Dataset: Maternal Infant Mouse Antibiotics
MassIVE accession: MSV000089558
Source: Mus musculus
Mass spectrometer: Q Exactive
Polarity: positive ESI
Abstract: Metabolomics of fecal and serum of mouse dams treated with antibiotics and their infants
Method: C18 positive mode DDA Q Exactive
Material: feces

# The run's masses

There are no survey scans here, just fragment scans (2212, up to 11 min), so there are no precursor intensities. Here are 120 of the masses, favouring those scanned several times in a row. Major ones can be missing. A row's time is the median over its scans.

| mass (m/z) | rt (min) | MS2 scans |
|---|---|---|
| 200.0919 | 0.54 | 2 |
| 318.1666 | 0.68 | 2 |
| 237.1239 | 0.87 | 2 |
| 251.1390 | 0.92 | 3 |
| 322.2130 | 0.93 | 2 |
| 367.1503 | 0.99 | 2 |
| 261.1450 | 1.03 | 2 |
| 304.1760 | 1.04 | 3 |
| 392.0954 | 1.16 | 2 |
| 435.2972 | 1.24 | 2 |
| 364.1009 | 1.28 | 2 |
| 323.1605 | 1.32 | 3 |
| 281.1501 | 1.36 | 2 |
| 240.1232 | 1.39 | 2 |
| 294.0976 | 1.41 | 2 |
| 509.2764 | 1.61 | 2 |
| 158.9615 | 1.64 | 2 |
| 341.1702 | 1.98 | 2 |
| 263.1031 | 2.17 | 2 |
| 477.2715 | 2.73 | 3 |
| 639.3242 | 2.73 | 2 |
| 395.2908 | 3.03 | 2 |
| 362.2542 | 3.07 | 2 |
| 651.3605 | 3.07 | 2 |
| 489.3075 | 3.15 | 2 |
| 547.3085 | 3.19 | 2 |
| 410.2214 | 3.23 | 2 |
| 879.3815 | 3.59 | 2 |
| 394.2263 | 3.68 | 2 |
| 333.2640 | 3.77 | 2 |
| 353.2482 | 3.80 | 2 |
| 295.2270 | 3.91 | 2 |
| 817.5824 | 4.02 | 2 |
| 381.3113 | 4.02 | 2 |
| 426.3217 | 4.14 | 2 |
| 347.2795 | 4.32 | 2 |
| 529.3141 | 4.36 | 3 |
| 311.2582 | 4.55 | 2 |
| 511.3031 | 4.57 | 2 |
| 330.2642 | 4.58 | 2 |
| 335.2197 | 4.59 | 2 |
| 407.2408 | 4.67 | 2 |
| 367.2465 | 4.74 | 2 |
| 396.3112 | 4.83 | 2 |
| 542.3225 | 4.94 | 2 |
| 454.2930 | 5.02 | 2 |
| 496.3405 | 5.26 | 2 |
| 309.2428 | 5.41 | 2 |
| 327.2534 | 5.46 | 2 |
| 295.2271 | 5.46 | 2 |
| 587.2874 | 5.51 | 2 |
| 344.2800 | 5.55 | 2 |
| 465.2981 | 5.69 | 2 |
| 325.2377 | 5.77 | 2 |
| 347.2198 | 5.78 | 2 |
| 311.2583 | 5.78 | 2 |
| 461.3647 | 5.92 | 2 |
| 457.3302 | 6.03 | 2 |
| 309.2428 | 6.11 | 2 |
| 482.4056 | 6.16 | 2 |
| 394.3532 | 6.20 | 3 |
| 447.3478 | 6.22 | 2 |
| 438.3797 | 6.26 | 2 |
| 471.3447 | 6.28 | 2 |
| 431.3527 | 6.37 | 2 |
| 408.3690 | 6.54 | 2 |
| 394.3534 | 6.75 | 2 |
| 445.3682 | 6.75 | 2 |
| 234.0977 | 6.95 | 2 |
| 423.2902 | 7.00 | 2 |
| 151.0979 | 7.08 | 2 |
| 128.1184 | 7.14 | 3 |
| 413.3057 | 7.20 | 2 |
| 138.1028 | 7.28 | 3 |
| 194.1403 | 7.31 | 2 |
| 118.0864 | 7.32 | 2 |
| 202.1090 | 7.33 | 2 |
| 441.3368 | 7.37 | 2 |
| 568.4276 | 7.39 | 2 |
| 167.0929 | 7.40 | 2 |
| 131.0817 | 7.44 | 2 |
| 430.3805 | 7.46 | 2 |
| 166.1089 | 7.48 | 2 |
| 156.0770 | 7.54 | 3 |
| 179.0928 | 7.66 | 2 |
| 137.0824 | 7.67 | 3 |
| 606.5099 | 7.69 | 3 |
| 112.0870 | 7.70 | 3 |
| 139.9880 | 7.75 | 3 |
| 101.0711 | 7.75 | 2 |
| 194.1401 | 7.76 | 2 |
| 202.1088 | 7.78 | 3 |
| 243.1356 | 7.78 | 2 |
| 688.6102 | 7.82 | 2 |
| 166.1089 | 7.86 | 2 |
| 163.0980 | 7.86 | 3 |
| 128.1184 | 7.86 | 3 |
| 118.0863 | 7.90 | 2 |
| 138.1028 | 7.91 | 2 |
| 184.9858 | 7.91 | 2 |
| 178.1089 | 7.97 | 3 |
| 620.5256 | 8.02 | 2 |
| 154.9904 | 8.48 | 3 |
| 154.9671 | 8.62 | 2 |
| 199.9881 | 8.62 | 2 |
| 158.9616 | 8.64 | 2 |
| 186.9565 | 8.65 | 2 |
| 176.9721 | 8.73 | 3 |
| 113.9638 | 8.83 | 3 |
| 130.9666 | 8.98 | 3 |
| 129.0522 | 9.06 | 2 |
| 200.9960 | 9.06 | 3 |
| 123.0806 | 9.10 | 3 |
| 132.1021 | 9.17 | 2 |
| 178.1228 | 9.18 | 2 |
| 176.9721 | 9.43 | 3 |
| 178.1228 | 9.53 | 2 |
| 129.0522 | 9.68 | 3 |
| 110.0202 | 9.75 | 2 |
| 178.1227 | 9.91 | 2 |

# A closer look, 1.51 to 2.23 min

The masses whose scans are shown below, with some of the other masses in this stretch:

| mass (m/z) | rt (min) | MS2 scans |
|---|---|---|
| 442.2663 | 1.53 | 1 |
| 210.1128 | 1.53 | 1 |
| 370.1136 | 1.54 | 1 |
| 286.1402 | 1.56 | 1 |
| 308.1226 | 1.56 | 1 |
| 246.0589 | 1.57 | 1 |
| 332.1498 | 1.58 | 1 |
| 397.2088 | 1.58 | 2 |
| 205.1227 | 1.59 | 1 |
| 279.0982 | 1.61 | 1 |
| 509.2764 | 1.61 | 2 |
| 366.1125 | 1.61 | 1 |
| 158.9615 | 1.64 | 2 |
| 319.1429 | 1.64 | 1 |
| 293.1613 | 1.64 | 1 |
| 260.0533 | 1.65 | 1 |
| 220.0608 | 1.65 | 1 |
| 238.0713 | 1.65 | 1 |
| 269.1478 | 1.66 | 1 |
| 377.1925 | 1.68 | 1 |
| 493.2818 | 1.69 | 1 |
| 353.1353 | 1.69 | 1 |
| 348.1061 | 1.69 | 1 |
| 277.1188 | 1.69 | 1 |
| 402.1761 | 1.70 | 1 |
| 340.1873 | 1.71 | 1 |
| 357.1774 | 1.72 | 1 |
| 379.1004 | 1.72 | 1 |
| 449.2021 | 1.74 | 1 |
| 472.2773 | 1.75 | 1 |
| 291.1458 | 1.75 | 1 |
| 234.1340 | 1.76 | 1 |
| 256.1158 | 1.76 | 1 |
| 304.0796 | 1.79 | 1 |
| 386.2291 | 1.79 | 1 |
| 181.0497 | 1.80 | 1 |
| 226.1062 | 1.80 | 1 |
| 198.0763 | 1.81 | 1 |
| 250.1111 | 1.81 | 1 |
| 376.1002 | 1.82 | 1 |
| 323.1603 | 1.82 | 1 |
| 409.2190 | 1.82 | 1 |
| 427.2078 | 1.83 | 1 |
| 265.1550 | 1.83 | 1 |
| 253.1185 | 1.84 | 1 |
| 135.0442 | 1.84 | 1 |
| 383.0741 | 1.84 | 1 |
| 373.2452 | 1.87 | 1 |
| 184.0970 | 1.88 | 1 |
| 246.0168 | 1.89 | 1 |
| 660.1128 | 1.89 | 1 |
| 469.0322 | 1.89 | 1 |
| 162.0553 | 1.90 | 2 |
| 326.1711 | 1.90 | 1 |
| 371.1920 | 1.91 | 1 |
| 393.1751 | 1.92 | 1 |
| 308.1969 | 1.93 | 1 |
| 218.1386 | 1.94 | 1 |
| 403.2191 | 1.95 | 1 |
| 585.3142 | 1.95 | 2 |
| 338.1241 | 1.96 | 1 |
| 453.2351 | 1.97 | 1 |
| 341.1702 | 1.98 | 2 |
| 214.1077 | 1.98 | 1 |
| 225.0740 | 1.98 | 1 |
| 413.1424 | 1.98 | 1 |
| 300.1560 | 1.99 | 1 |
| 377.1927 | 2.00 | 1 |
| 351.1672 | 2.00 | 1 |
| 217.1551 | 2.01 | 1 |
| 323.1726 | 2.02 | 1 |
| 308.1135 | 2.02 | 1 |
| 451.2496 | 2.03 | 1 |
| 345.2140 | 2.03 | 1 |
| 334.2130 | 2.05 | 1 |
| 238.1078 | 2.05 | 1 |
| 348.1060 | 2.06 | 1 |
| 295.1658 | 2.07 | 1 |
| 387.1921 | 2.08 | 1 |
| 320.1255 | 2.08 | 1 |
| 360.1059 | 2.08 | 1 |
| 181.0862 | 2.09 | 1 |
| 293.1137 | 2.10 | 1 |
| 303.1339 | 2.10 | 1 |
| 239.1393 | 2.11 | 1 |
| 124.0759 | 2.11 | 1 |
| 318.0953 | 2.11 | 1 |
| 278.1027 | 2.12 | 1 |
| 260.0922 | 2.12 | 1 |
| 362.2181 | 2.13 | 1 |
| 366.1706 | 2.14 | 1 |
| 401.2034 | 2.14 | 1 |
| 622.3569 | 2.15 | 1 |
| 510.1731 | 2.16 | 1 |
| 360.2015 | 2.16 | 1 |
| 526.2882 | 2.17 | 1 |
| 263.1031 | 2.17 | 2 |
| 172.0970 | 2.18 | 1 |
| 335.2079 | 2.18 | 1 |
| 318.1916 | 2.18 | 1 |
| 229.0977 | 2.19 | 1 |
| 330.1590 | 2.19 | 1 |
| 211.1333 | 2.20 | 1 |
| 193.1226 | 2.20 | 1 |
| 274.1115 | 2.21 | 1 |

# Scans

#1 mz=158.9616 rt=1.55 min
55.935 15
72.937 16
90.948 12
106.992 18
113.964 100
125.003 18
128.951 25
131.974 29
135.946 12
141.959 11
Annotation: Reads as salt cluster ion.

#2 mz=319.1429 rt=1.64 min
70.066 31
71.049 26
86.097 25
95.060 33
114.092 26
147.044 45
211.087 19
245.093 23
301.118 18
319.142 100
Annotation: By mass alone: 114.092 C6H12NO+, 95.060 C5H7N2+, 86.097 C5H12N+, 71.049 C4H7O+, 70.066 C4H8N+.

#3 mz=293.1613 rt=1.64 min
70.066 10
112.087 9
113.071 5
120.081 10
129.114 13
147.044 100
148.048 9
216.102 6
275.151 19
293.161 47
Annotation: [M+H]+ of C14H20N4O3; a weak lead is N=C(N)NCC(O)CCNC(=O)C=Cc1ccc(O)cc1 or something close to it. Class: Cinnamic acids and derivatives.
Structure candidates for C14H20N4O3 [M+H]+, most likely first: N=C(N)NCC(O)CCNC(=O)C=Cc1ccc(O)cc1 0.34; NC(N)=NCCC(O)CNC(=O)C=Cc1ccc(O)cc1 0.16; not listed 0.50
Annotated peaks: 70.066 C4H8N+; 112.087 C5H10N3+; 113.071 C5H9N2O+; 120.081 C8H10N+; 129.114 C5H13N4+; 147.044 C9H7O2+; 216.102 C13H14NO2+ (CH7N3O lost); 275.151 C14H19N4O2+ (H2O lost); 293.161 C14H21N4O3+ (precursor)

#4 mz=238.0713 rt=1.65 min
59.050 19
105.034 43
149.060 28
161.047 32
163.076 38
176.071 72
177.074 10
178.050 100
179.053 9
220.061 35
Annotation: Ion C11H12NO5+, likely [M+H]+ of C11H11NO5; structure open.
Annotated peaks: 59.050 C3H7O+; 105.034 C7H5O+; 149.060 C9H9O2+ (C2H3NO3 lost); 161.047 C9H7NO2+•; 163.076 C10H11O2+ (CHNO3 lost); 176.071 C10H10NO2+ (CH2O3 lost); 178.050 C9H8NO3+ (C2H4O2 lost); 220.061 C11H10NO4+ (H2O lost)

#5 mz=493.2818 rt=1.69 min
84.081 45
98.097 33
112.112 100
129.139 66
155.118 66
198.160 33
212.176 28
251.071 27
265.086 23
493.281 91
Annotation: [M+H]+ of C28H36N4O4; a weak lead is O=C1CC2NCCCNCCCCN(CCCN1)C(=O)C1c3c(cccc32)OC1c1ccc(O)cc1 or something close to it.
Annotated peaks: 84.081 C5H10N+; 98.097 C6H12N+; 112.112 C7H14N+; 129.139 C7H17N2+; 155.118 C8H15N2O+; 198.160 C10H20N3O+; 212.176 C11H22N3O+; 251.071 C16H11O3+; 265.086 C17H13O3+; 493.281 C28H37N4O4+ (precursor)

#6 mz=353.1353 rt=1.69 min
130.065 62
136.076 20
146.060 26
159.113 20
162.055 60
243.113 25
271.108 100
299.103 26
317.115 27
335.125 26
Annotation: Ion formula probably C16H21N2O7+. This scan alone may not settle the call.
Annotated peaks: 130.065 C9H8N+; 136.076 C8H10NO+; 146.060 C9H8NO+; 159.113 C7H15N2O2+; 162.055 C9H8NO2+; 243.113 C14H15N2O2+; 271.108 C15H15N2O3+; 299.103 C16H15N2O4+ (3 H2O lost); 317.115 C16H17N2O5+ (2 H2O lost); 335.125 C16H19N2O6+ (H2O lost)

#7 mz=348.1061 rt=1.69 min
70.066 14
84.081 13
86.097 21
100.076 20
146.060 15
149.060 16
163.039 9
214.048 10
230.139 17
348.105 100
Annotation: By mass alone: 100.076 C5H10NO+, 86.097 C5H12N+, 84.081 C5H10N+, 70.066 C4H8N+. Candidate ion formulas, none certain: C12H23KNO8+, score 0.24.

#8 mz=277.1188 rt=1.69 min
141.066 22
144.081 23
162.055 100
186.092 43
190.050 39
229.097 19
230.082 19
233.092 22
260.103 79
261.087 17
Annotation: Ion formula probably C14H17N2O4+.
Annotated peaks: 141.066 C6H9N2O2+; 144.081 C10H10N+; 162.055 C9H8NO2+; 186.092 C12H12NO+ (C2H5NO3 lost); 190.050 C10H8NO3+ (C4H9NO lost); 229.097 C13H13N2O2+ (CH4O2 lost); 230.082 C13H12NO3+ (CH5NO lost); 233.092 C12H13N2O3+ (C2H4O lost); 261.087 C13H13N2O4+ (CH4 lost)

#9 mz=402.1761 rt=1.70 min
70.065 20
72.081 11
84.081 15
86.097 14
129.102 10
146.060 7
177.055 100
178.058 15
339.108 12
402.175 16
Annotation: Composition C18H28NO9+; not identified further. Class: Cinnamic acids and derivatives. This scan alone may not settle the call.
Annotated peaks: 177.055 C10H9O3+; 339.108 C16H19O8+; 402.175 C18H28NO9+ (precursor)

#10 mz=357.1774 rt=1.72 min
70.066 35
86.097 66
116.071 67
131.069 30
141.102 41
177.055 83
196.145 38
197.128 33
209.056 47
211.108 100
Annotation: Ion formula probably C15H25N4O6+. This ion alone may not settle the call.
Annotated peaks: 70.066 C4H8N+; 86.097 C5H12N+; 116.071 C5H10NO2+; 141.102 C7H13N2O+; 177.055 C10H9O3+; 196.145 C10H18N3O+; 197.128 C10H17N2O2+; 209.056 C9H9N2O4+; 211.108 C10H15N2O3+

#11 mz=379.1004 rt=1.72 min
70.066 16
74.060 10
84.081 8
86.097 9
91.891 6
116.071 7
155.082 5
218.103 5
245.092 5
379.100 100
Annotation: By mass alone: 155.082 C7H11N2O2+, 116.071 C5H10NO2+, 86.097 C5H12N+, 84.081 C5H10N+, 74.060 C3H8NO+, 70.066 C4H8N+.

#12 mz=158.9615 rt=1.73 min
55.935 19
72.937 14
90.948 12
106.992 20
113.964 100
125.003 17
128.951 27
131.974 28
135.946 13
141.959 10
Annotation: Reads as salt cluster ion.

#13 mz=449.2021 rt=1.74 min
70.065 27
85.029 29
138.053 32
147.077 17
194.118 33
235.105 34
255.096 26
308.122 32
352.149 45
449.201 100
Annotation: Ion C19H30N4NaO7+, likely [M+Na]+ of C19H30N4O7; structure open. This ion alone may not settle the call.
Annotated peaks: 70.065 C4H8N+; 85.029 C4H5O2+; 138.053 C5H9NNaO2+; 147.077 C5H11N2O3+; 194.118 C11H16NO2+; 235.105 C10H16N2NaO3+; 255.096 C9H16N2NaO5+; 308.122 C12H19N3NaO5+; 352.149 C14H23N3NaO6+ (C5H7NO lost); 449.201 C19H30N4NaO7+ (precursor)

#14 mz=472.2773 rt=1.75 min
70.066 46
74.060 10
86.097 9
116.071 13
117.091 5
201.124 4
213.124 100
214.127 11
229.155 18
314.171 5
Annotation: Ion C21H38N5O7+, likely [M+NH4]+ of C21H34N4O7; structure open.
Annotated peaks: 70.066 C4H8N+; 74.060 C3H8NO+; 86.097 C5H12N+; 116.071 C5H10NO2+; 117.091 C6H13O2+; 201.124 C9H17N2O3+; 213.124 C10H17N2O3+; 229.155 C11H21N2O3+; 314.171 C14H24N3O5+

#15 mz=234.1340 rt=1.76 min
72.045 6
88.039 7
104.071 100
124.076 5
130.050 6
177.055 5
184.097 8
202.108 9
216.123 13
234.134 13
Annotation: Tentatively Methyl pantothenate, COC(=O)CCNC(=O)C(O)C(C)(C)CO (C10H19NO5, [M+H]+). Class: Carboxylic acids and derivatives.
Structure candidates for C10H19NO5 [M+H]+, most likely first: Methyl pantothenate, COC(=O)CCNC(=O)C(O)C(C)(C)CO 0.64; not listed 0.36
Annotated peaks: 72.045 C3H6NO+; 88.039 C3H6NO2+; 104.071 C4H10NO2+; 124.076 C7H10NO+; 130.050 C5H8NO3+; 184.097 C9H14NO3+; 202.108 C9H16NO4+ (CH4O lost); 216.123 C10H18NO4+ (H2O lost); 234.134 C10H20NO5+ (precursor)

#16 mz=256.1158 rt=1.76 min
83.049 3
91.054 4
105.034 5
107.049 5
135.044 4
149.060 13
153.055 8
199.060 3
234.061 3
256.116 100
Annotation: Comes out with scan 15, and together they fit one molecule, C10H19NO5, as [M+H]+ there and [M+Na]+ here. Tentatively Methyl pantothenate, COC(=O)CCNC(=O)C(O)C(C)(C)CO (C10H19NO5, [M+Na]+). Class: Carboxylic acids and derivatives. This ion alone may not settle the call.
Annotated peaks: 83.049 C5H7O+; 91.054 C7H7+; 105.034 C7H5O+; 107.049 C7H7O+; 135.044 C8H7O2+; 149.060 C9H9O2+; 153.055 C8H9O3+; 256.116 C10H19NNaO5+ (precursor)

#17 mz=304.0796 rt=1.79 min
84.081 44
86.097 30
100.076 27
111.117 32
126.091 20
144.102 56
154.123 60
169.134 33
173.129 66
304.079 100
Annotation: By mass alone: 144.102 C7H14NO2+, 126.091 C7H12NO+, 100.076 C5H10NO+, 86.097 C5H12N+, 84.081 C5H10N+.

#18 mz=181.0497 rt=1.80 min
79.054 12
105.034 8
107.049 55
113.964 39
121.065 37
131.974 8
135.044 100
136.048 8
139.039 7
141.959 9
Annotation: Ion C9H9O4+, likely [M+H]+ of C9H8O4; structure open.
Structure candidates, most likely first: Salvianic acid A, O=C(O)C(O)Cc1ccc(O)c(O)c1 as [M+H-H2O]+ 0.05; 3-(3,4-dioxocyclohexa-1,5-dien-1-yl)propanoic acid, O=C(O)CCC1=CC(=O)C(=O)C=C1 as [M+H]+ 0.05; 4-Hydroxyphenylpyruvate, O=C(O)C(=O)Cc1ccc(O)cc1 as [M+H]+ 0.03; O=C1CCC2(C=CC(=O)C3OC32)O1 as [M+H]+ 0.03; not listed 0.84
Annotated peaks: 79.054 C6H7+; 105.034 C7H5O+ (C2H4O3 lost); 107.049 C7H7O+ (C2H2O3 lost); 135.044 C8H7O2+ (CH2O2 lost); 139.039 C7H7O3+ (C2H2O lost)

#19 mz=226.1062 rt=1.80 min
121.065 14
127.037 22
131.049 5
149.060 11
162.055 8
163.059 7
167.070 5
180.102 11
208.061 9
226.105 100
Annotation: By mass alone: 121.065 C8H9O+.

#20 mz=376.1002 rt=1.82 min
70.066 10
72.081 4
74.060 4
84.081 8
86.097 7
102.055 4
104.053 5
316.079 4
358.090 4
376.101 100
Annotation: Ion formula probably C16H19NNaO8+. This ion alone may not settle the call.
Annotated peaks: 70.066 C4H8N+; 72.081 C4H10N+; 74.060 C3H8NO+; 84.081 C5H10N+; 86.097 C5H12N+; 102.055 C4H8NO2+; 316.079 C14H15NNaO6+ (C2H4O2 lost); 358.090 C16H17NNaO7+ (H2O lost); 376.101 C16H19NNaO8+ (precursor)

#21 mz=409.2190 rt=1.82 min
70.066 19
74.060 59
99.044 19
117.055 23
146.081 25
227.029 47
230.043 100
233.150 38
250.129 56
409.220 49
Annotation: Ion formula probably C17H33N2O9+.
Annotated peaks: 70.066 C4H8N+; 74.060 C3H8NO+; 99.044 C5H7O2+; 117.055 C5H9O3+; 146.081 C6H12NO3+; 233.150 C10H21N2O4+; 250.129 C10H20NO6+; 409.220 C17H33N2O9+ (precursor)

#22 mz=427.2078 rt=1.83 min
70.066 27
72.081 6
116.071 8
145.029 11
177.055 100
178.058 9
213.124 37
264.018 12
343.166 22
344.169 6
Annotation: Ion C20H31N2O8+, likely [M+H]+ of C20H30N2O8; structure open.
Structure candidates for C20H30N2O8 [M+H]+, most likely first: COc1cc(C=CC(=O)NCCCCNCC(=O)C(O)C(O)C(O)CO)ccc1O (in silico) 0.21; not listed 0.79
Annotated peaks: 70.066 C4H8N+; 72.081 C4H10N+; 116.071 C5H10NO2+; 145.029 C9H5O2+; 177.055 C10H9O3+; 213.124 C10H17N2O3+; 343.166 C19H23N2O4+

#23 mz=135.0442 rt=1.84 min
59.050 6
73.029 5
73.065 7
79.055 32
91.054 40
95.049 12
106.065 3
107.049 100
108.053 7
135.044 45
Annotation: Composition C8H7O2+; not identified further.
Annotated peaks: 79.055 C6H7+ (C2O2 lost); 91.054 C7H7+ (CO2 lost); 107.049 C7H7O+ (CO lost); 135.044 C8H7O2+ (precursor)

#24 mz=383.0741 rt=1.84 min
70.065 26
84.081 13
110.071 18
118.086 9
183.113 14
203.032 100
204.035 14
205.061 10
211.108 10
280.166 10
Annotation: Elutes with scan 18, and together they fit one molecule, C9H8O4, as [M+H]+ there and [2M+Na]+ here. From this scan alone: By mass alone: 118.086 C5H12NO2+, 110.071 C5H8N3+, 84.081 C5H10N+, 70.065 C4H8N+.

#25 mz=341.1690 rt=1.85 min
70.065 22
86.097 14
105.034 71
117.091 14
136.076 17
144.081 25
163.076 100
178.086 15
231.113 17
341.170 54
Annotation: Ion C14H26N2NaO6+, likely [M+Na]+ of C14H26N2O6; structure open. This ion alone may not settle the call.
Annotated peaks: 70.065 C4H8N+; 86.097 C5H12N+; 105.034 C7H5O+; 117.091 C6H13O2+; 136.076 C8H10NO+; 144.081 C10H10N+; 163.076 C10H11O2+; 178.086 C10H12NO2+; 231.113 C13H15N2O2+; 341.170 C14H26N2NaO6+ (precursor)

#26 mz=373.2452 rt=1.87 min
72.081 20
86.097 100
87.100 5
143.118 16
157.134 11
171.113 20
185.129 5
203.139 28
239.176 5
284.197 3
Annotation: Ion C17H33N4O5+, likely [M+H]+ of C17H32N4O5; structure open.
Annotated peaks: 72.081 C4H10N+; 86.097 C5H12N+; 143.118 C7H15N2O+; 157.134 C8H17N2O+; 171.113 C8H15N2O2+; 185.129 C9H17N2O2+; 203.139 C9H19N2O3+; 239.176 C13H23N2O2+

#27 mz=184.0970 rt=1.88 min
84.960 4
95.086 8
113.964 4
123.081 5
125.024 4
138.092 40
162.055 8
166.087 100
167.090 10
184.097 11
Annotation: Composition C9H14NO3+; not identified further.
Annotated peaks: 95.086 C7H11+ (C2H3NO3 lost); 123.081 C8H11O+ (CH3NO2 lost); 125.024 C6H5O3+ (C3H9N lost); 138.092 C8H12NO+ (CH2O2 lost); 166.087 C9H12NO2+ (H2O lost); 184.097 C9H14NO3+ (precursor)

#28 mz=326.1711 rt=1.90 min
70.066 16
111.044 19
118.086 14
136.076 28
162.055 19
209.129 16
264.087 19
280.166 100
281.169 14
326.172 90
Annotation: Ion formula probably C15H24N3O5+.
Annotated peaks: 70.066 C4H8N+; 111.044 C6H7O2+; 118.086 C5H12NO2+; 136.076 C8H10NO+; 162.055 C9H8NO2+; 209.129 C11H17N2O2+; 280.166 C14H22N3O3+ (CH2O2 lost); 326.172 C15H24N3O5+ (precursor)

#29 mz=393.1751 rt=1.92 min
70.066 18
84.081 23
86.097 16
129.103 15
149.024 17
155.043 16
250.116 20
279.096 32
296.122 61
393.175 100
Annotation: Ion C16H26N4NaO6+, likely [M+Na]+ of C16H26N4O6; structure open.
Annotated peaks: 70.066 C4H8N+; 84.081 C5H10N+; 86.097 C5H12N+; 129.103 C6H13N2O+; 149.024 C8H5O3+; 155.043 C4H8N2NaO3+; 250.116 C10H17N3NaO3+; 279.096 C11H16N2NaO5+; 296.122 C11H19N3NaO5+ (C5H7NO lost); 393.175 C16H26N4NaO6+ (precursor)

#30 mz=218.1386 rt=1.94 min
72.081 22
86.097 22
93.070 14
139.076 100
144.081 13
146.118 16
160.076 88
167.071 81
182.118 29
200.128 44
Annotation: Composition C10H20NO4+; not identified further. This scan alone may not settle the call.
Annotated peaks: 93.070 C7H9+; 139.076 C8H11O2+; 182.118 C10H16NO2+ (2 H2O lost); 200.128 C10H18NO3+ (H2O lost)

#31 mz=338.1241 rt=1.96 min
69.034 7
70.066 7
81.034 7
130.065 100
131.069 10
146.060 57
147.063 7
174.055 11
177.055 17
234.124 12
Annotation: Ion C16H20NO7+, likely [M+H]+ of C16H19NO7; structure open.
Annotated peaks: 69.034 C4H5O+; 70.066 C4H8N+; 81.034 C5H5O+; 130.065 C9H8N+; 146.060 C9H8NO+; 174.055 C10H8NO2+; 177.055 C10H9O3+

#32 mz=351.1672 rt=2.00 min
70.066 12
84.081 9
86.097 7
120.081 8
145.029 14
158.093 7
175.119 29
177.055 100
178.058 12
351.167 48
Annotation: Ion C16H23N4O5+, likely [M+H]+ of C16H22N4O5; structure open.
Structure candidates for C16H22N4O5 [M+H]+, most likely first: COc1cc(C=CC(=O)NC(CCCNC(=N)N)C(=O)O)ccc1O (in silico) 0.15; COC(=Cc1ccc(O)cc1)C(=O)NC(=N)NCCCC(N)C(=O)O 0.06; COc1cc(C=CC(=O)O)ccc1OC(=O)C(N)CCCN=C(N)N 0.03; not listed 0.76
Annotated peaks: 70.066 C4H8N+; 84.081 C5H10N+; 86.097 C5H12N+; 120.081 C8H10N+; 145.029 C9H5O2+; 158.093 C6H12N3O2+; 175.119 C6H15N4O2+; 177.055 C10H9O3+; 351.167 C16H23N4O5+ (precursor)

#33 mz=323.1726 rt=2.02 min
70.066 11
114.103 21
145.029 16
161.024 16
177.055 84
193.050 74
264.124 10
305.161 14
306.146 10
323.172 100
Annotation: Ion C15H23N4O4+, likely [M+H]+ of C15H22N4O4; structure open. Class: Cinnamic acids and derivatives.
Annotated peaks: 70.066 C4H8N+; 114.103 C5H12N3+; 145.029 C9H5O2+; 161.024 C9H5O3+; 177.055 C10H9O3+; 193.050 C10H9O4+; 264.124 C14H18NO4+ (CH5N3 lost); 305.161 C15H21N4O3+ (H2O lost); 306.146 C15H20N3O4+ (NH3 lost); 323.172 C15H23N4O4+ (precursor)

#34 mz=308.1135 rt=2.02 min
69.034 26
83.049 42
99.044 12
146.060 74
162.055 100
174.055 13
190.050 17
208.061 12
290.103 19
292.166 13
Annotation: Ion C15H18NO6+, likely [M+H]+ of C15H17NO6; structure open.
Annotated peaks: 69.034 C4H5O+; 83.049 C5H7O+; 99.044 C5H7O2+; 146.060 C9H8NO+; 162.055 C9H8NO2+; 174.055 C10H8NO2+; 190.050 C10H8NO3+; 208.061 C10H10NO4+; 290.103 C15H16NO5+ (H2O lost)

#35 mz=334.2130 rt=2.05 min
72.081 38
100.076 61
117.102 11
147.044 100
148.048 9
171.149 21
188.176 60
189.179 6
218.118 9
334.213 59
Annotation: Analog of Dicoumaroyl Spermidine (O=C(C=Cc1ccc(O)cc1)NCCCCNCCCNC(=O)C=Cc1ccc(O)cc1); mass difference -104.0262, -C7H4O. So [M+H]+ of C18H27N3O3. Treat the relationship as a lead only.
Annotated peaks: 72.081 C4H10N+; 100.076 C5H10NO+; 117.102 C5H13N2O+; 147.044 C9H7O2+; 171.149 C9H19N2O+; 188.176 C9H22N3O+; 334.213 C18H28N3O3+ (precursor)

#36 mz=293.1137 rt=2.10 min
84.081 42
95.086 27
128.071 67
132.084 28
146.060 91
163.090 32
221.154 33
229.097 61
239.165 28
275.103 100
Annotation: Ion C14H17N2O5+, likely [M+H]+ of C14H16N2O5; structure open.
Annotated peaks: 84.081 C5H10N+; 95.086 C7H11+; 128.071 C6H10NO2+; 146.060 C9H8NO+; 229.097 C13H13N2O2+ (CH2O2 + H2O lost); 275.103 C14H15N2O4+ (H2O lost)

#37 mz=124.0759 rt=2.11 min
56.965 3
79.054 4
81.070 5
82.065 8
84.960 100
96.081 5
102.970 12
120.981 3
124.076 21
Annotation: Ion formula probably C7H10NO+. Some main peaks are unassigned, so the spectrum may be mixed.

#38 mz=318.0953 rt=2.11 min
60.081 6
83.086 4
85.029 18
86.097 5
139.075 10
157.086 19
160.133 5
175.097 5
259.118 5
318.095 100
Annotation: By mass alone: 160.133 C8H18NO2+, 157.086 C8H13O3+, 139.075 C8H11O2+, 86.097 C5H12N+, 85.029 C4H5O2+, 83.086 C6H11+, 60.081 C3H10N+. Candidate ion formulas, none certain: C11H21KNO7+, score 0.18; C14H17NNaO6+, score 0.11.

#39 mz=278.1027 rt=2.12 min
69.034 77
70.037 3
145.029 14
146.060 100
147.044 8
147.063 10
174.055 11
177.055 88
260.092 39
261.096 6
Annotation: Ion C14H16NO5+, likely [M+H]+ of C14H15NO5; structure open.
Annotated peaks: 69.034 C4H5O+; 145.029 C9H5O2+; 146.060 C9H8NO+; 147.044 C9H7O2+; 174.055 C10H8NO2+; 177.055 C10H9O3+; 260.092 C14H14NO4+ (H2O lost)

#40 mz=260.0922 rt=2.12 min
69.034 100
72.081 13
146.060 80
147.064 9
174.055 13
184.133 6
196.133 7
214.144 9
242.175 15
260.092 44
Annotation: Appears at about the same time as scan 39, and the two masses fit one molecule, C14H15NO5, as [M+H]+ there and [M+H-H2O]+ here. That would make the ion C14H14NO4+.
Annotated peaks: 69.034 C4H5O+; 146.060 C9H8NO+; 174.055 C10H8NO2+ (C4H6O2 lost); 260.092 C14H14NO4+ (precursor)

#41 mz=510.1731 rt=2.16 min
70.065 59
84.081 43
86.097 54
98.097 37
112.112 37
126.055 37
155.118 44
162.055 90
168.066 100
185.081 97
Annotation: By mass alone: 168.066 C8H10NO3+, 155.118 C8H15N2O+, 126.055 C6H8NO2+, 112.112 C7H14N+, 98.097 C6H12N+, 86.097 C5H12N+, 84.081 C5H10N+, 70.065 C4H8N+. Candidate ion formulas, none certain: C22H28N3O11+, score 0.10.

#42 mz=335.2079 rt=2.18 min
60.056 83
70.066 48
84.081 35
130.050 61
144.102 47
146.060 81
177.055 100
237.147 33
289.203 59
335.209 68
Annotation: Mass differences fit CH2O2 to 289.203. Candidate ion formulas, none certain: C17H27N4O3+, score 0.85. Top candidate: [M+H]+ of C17H26N4O3. If C17H27N4O3+: fragment formulas: 289.203 C16H25N4O+, 177.055 C10H9O3+, 146.060 C9H8NO+, 144.102 C7H14NO2+, 130.050 C5H8NO3+, 84.081 C5H10N+, 70.066 C4H8N+.

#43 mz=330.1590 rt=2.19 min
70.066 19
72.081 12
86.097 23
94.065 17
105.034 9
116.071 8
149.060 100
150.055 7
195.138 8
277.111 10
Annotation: By mass alone: 116.071 C5H10NO2+, 94.065 C6H8N+, 86.097 C5H12N+, 72.081 C4H10N+, 70.066 C4H8N+.

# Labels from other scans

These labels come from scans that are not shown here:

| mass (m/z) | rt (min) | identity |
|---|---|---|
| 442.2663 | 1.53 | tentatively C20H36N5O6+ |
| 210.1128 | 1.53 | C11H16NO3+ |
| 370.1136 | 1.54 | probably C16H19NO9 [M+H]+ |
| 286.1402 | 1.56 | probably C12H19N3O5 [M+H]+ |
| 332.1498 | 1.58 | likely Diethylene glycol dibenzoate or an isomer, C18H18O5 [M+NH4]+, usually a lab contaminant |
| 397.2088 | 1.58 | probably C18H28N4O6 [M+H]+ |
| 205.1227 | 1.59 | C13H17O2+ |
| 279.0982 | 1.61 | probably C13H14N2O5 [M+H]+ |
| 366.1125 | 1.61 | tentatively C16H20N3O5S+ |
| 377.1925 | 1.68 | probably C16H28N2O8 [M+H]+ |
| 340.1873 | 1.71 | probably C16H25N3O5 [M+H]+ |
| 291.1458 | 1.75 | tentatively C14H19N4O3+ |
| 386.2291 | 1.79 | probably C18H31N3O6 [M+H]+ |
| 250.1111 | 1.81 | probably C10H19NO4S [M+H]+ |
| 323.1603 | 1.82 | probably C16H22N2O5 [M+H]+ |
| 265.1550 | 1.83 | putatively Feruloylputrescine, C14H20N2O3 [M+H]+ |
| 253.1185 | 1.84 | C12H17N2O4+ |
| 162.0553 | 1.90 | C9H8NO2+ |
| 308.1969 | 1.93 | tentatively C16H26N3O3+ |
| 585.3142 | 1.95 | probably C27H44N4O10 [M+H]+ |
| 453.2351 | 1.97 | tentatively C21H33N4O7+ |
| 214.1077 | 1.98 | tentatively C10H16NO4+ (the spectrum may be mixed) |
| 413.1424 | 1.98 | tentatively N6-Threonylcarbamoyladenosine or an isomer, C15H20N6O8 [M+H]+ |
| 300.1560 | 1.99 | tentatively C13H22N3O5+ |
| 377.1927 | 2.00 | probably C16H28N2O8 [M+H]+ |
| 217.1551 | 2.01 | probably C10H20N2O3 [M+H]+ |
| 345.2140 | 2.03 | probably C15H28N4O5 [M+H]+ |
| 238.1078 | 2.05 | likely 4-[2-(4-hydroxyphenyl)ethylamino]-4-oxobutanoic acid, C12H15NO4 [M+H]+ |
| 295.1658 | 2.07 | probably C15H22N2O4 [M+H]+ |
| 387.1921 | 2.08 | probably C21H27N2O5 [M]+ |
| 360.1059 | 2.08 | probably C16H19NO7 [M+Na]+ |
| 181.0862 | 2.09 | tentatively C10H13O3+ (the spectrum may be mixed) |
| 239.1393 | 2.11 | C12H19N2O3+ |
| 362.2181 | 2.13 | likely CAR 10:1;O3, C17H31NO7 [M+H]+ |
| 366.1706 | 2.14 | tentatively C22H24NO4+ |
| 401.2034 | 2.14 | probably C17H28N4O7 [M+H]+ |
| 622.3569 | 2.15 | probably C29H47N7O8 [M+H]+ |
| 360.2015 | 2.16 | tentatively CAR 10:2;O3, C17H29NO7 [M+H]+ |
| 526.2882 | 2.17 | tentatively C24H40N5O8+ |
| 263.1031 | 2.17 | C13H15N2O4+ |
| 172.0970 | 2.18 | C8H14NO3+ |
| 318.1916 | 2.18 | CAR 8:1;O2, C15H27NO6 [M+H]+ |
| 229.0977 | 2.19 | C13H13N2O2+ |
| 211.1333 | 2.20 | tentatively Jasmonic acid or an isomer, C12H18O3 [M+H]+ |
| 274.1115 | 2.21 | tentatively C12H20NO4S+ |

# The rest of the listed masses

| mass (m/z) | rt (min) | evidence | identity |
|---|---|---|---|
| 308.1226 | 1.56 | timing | probably [M+Na]+ of the molecule that gives 286.1402 (C12H19N3O5) |
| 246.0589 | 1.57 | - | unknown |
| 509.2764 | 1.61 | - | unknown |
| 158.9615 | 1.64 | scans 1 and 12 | probably a salt cluster ion |
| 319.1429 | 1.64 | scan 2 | unknown |
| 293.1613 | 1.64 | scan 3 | tentatively N=C(N)NCC(O)CCNC(=O)C=Cc1ccc(O)cc1 or an isomer, C14H20N4O3 [M+H]+ |
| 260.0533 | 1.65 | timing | probably [M+Na]+ of the molecule that gives 238.0713 (C11H11NO5) |
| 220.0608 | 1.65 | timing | probably [M+H-H2O]+ of the molecule that gives 238.0713 (C11H11NO5) |
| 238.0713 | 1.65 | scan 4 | probably C11H11NO5 [M+H]+ |
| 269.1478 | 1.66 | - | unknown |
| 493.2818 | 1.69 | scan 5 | tentatively O=C1CC2NCCCNCCCCN(CCCN1)C(=O)C1c3c(cccc32)OC1c1ccc(O)cc1 or an isomer, C28H36N4O4 [M+H]+ |
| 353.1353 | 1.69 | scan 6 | tentatively C16H21N2O7+ |
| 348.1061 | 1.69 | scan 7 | unknown |
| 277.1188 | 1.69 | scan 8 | tentatively C14H17N2O4+ |
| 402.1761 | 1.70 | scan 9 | probably C18H28NO9+ |
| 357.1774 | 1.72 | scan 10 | tentatively C15H25N4O6+ |
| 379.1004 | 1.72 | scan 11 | unknown |
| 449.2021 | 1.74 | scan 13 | probably C19H30N4O7 [M+Na]+ |
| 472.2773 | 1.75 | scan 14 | probably C21H34N4O7 [M+NH4]+ |
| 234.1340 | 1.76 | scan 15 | tentatively Methyl pantothenate, C10H19NO5 [M+H]+ |
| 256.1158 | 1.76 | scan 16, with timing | probably [M+Na]+ of the molecule that gives 234.1340 (tentatively Methyl pantothenate) |
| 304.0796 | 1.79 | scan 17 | unknown |
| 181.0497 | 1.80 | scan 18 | probably C9H8O4 [M+H]+ |
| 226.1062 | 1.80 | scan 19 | unknown |
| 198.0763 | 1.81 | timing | probably [M+NH4]+ of the molecule that gives 181.0497 (C9H8O4) |
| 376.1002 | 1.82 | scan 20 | tentatively C16H19NNaO8+ |
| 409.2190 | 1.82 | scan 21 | tentatively C17H33N2O9+ |
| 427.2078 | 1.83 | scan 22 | probably C20H30N2O8 [M+H]+ |
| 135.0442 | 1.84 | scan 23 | C8H7O2+ |
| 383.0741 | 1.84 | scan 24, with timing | probably [2M+Na]+ of the molecule that gives 181.0497 (C9H8O4) |
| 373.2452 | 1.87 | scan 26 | probably C17H32N4O5 [M+H]+ |
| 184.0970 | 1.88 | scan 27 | C9H14NO3+ |
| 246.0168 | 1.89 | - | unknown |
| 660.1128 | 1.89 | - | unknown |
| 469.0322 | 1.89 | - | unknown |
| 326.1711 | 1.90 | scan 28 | tentatively C15H24N3O5+ |
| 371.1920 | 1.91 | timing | probably [M+H]+ of the molecule that gives 393.1751 (C16H26N4O6) |
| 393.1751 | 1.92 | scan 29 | probably C16H26N4O6 [M+Na]+ |
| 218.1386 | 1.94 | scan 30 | probably C10H20NO4+ |
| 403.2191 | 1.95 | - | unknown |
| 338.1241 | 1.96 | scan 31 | probably C16H19NO7 [M+H]+ |
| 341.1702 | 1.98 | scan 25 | probably C14H26N2O6 [M+Na]+ |
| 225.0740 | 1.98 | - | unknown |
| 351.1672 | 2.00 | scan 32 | probably C16H22N4O5 [M+H]+ |
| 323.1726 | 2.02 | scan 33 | probably C15H22N4O4 [M+H]+ |
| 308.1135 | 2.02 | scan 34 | probably C15H17NO6 [M+H]+ |
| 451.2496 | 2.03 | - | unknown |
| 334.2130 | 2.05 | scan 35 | probably C18H27N3O3 [M+H]+ |
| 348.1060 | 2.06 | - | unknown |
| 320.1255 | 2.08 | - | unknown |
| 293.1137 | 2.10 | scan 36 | probably C14H16N2O5 [M+H]+ |
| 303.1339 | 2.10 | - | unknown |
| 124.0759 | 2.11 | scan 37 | tentatively C7H10NO+ (the spectrum may be mixed) |
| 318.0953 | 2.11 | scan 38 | unknown |
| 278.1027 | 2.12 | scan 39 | probably C14H15NO5 [M+H]+ |
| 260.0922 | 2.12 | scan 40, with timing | probably [M+H-H2O]+ of the molecule that gives 278.1027 (C14H15NO5) |
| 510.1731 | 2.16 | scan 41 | unknown |
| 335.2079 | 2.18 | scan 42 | unknown |
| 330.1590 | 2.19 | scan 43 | unknown |
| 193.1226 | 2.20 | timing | probably [M+H-H2O]+ of the molecule that gives 211.1333 (tentatively Jasmonic acid or an isomer) |

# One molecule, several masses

- At 1.56 min, 2 masses probably come from one molecule, C12H19N3O5: 286.1402 [M+H]+ and 308.1226 [M+Na]+.
- At 1.65 min, 3 masses probably come from one molecule, C11H11NO5: 238.0713 [M+H]+, 260.0533 [M+Na]+ and 220.0608 [M+H-H2O]+.
- At 1.76 min, 2 masses probably come from one molecule, tentatively Methyl pantothenate (C10H19NO5): 234.1340 [M+H]+ and 256.1158 [M+Na]+.
- At 1.80 min, 3 masses probably come from one molecule, C9H8O4: 181.0497 [M+H]+, 198.0763 [M+NH4]+ and 383.0741 [2M+Na]+.
- At 1.92 min, 2 masses probably come from one molecule, C16H26N4O6: 393.1751 [M+Na]+ and 371.1920 [M+H]+.
- At 2.12 min, 2 masses probably come from one molecule, C14H15NO5: 278.1027 [M+H]+ and 260.0922 [M+H-H2O]+.
- At 2.20 min, 2 masses probably come from one molecule, tentatively Jasmonic acid or an isomer (C12H18O3): 211.1333 [M+H]+ and 193.1226 [M+H-H2O]+.